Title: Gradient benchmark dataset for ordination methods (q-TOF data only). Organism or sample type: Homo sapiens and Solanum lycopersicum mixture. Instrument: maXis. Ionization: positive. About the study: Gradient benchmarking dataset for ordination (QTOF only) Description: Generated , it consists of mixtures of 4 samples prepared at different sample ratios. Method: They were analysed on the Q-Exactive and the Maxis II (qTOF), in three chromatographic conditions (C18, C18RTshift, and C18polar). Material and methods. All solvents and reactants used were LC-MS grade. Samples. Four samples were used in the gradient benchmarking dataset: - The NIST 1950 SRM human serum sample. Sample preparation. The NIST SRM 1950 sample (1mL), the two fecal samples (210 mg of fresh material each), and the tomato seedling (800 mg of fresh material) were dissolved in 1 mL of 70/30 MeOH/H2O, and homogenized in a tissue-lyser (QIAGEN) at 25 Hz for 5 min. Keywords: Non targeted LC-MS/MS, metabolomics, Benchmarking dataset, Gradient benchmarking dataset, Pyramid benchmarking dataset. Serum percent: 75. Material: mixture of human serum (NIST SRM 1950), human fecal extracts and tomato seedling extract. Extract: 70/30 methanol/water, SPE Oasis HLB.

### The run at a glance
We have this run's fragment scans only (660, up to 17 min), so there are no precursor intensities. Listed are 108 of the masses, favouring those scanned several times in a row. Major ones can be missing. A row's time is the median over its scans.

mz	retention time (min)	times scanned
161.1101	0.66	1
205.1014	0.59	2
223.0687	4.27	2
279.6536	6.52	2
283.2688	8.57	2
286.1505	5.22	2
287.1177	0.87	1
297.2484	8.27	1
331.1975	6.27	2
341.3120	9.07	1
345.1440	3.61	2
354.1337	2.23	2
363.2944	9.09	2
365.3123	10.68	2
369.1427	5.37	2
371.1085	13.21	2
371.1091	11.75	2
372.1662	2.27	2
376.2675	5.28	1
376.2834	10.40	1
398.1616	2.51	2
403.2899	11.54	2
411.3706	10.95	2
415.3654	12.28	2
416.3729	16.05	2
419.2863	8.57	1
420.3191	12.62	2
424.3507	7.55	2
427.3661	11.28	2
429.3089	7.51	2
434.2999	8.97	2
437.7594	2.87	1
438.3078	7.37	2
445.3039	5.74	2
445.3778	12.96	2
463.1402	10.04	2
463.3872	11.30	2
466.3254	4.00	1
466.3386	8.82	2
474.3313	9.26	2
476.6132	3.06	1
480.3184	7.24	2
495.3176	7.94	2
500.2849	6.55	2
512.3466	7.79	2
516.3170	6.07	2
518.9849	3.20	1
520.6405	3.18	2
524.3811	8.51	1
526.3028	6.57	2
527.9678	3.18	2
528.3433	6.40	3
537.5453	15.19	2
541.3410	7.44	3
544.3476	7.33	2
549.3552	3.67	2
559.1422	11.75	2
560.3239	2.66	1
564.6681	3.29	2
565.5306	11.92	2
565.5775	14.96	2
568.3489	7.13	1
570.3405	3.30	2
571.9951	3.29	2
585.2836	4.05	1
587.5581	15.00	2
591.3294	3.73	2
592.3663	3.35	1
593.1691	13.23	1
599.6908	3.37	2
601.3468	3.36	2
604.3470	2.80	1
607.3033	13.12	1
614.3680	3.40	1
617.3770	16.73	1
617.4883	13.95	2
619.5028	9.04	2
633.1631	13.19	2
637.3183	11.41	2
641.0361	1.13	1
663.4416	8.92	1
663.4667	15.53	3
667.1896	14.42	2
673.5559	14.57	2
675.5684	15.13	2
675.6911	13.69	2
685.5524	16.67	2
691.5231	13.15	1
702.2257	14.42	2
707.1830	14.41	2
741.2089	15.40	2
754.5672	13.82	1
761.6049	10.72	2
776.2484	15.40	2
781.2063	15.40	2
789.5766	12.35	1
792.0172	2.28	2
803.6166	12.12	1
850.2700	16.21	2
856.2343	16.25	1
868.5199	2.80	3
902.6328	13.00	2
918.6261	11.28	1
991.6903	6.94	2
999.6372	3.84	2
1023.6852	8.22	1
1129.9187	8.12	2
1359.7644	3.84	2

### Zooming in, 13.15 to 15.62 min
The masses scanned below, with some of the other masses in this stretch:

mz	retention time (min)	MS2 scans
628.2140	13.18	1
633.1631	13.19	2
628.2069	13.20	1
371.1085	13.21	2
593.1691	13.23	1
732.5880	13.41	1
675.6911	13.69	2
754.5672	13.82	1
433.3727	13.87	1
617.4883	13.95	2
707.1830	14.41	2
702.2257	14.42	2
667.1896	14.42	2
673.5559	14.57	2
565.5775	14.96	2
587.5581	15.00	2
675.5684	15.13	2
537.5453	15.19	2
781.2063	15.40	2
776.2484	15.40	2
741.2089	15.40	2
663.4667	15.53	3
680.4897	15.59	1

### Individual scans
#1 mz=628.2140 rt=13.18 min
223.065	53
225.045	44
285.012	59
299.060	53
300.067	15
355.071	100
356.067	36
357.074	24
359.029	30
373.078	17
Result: Reads as siloxane background ion. This scan alone may not settle the call. Estimated probability 0.91.

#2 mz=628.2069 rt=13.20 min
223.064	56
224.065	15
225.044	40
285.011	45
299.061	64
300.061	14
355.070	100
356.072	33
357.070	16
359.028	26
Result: Reads as siloxane background ion. This scan alone may not settle the call. Estimated probability 0.90.

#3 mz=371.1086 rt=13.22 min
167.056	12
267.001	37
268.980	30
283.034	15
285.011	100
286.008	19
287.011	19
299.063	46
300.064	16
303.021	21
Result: Reads as siloxane background ion. Estimated probability 0.95.

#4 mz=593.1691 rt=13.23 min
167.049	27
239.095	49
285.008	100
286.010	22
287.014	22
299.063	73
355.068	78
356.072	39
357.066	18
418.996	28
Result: Reads as siloxane background ion. Estimated probability 0.95.

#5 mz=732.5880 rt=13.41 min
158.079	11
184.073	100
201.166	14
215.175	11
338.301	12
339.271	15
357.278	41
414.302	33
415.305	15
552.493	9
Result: Probably PC O-33:1, C41H82NO7P, as [M+H]+. Estimated probability 0.76.

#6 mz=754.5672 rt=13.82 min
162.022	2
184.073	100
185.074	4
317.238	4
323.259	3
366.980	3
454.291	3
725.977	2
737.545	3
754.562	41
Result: Best ion formula, uncertain: C43H81NO7P+.

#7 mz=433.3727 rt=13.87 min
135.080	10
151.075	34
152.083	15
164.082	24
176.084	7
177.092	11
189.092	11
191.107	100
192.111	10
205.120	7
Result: Assigned product ions: 191.107 C12H15O2+, 189.092 C12H13O2+, 177.092 C11H13O2+, 151.075 C9H11O2+. Best ion formula, uncertain: C28H49O3+. Estimated probability 0.62.
Candidates for C28H48O3 [M+H]+, with the chance of each: 0.10 13'-Hydroxy-gamma-tocopherol, Cc1c(O)cc2c(c1C)OC(C)(CCCC(C)CCCC(C)CCCC(C)CO)CC2; 0.03 Cc1c(O)cc2c(c1C)OC(C)(CCCC(C)CCCC(C)CCCC(C)C)C(O)C2 (in silico); 0.03 Cc1cc(O)c(C)c2c1OC(C)(CCCC(C)CCCC(C)CCCC(C)CO)CC2 (in silico); 0.84 none of these

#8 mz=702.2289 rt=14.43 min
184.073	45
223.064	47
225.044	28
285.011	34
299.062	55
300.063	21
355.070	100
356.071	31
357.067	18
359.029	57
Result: Reads as siloxane background ion. Estimated probability 0.95.

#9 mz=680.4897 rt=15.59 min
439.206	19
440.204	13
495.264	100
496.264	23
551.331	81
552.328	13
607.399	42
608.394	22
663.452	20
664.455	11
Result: Assigned ions: 551.331 C34H48O4P+, 496.264 C29H39NO4P+, 495.264 C30H40O4P+. Best ion formula, uncertain: C42H67NO4P+. Estimated probability 0.86. Class: Organic phosphoric acids and derivatives.

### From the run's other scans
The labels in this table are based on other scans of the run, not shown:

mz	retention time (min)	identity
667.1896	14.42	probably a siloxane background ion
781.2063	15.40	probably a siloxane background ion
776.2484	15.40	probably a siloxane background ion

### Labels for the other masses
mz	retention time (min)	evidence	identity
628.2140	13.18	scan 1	probably a siloxane background ion
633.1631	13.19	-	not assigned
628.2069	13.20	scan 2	probably a siloxane background ion
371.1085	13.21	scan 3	probably a siloxane background ion
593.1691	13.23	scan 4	probably a siloxane background ion
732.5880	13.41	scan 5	likely PC O-33:1, C41H82NO7P [M+H]+
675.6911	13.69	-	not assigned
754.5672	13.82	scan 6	tentatively C43H81NO7P+
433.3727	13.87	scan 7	tentatively C28H49O3+
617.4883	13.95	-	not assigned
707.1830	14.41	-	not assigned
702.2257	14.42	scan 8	probably a siloxane background ion
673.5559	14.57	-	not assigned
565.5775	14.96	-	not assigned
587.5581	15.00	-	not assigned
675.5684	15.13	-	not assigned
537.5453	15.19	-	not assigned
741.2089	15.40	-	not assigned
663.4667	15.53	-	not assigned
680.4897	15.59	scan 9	tentatively C42H67NO4P+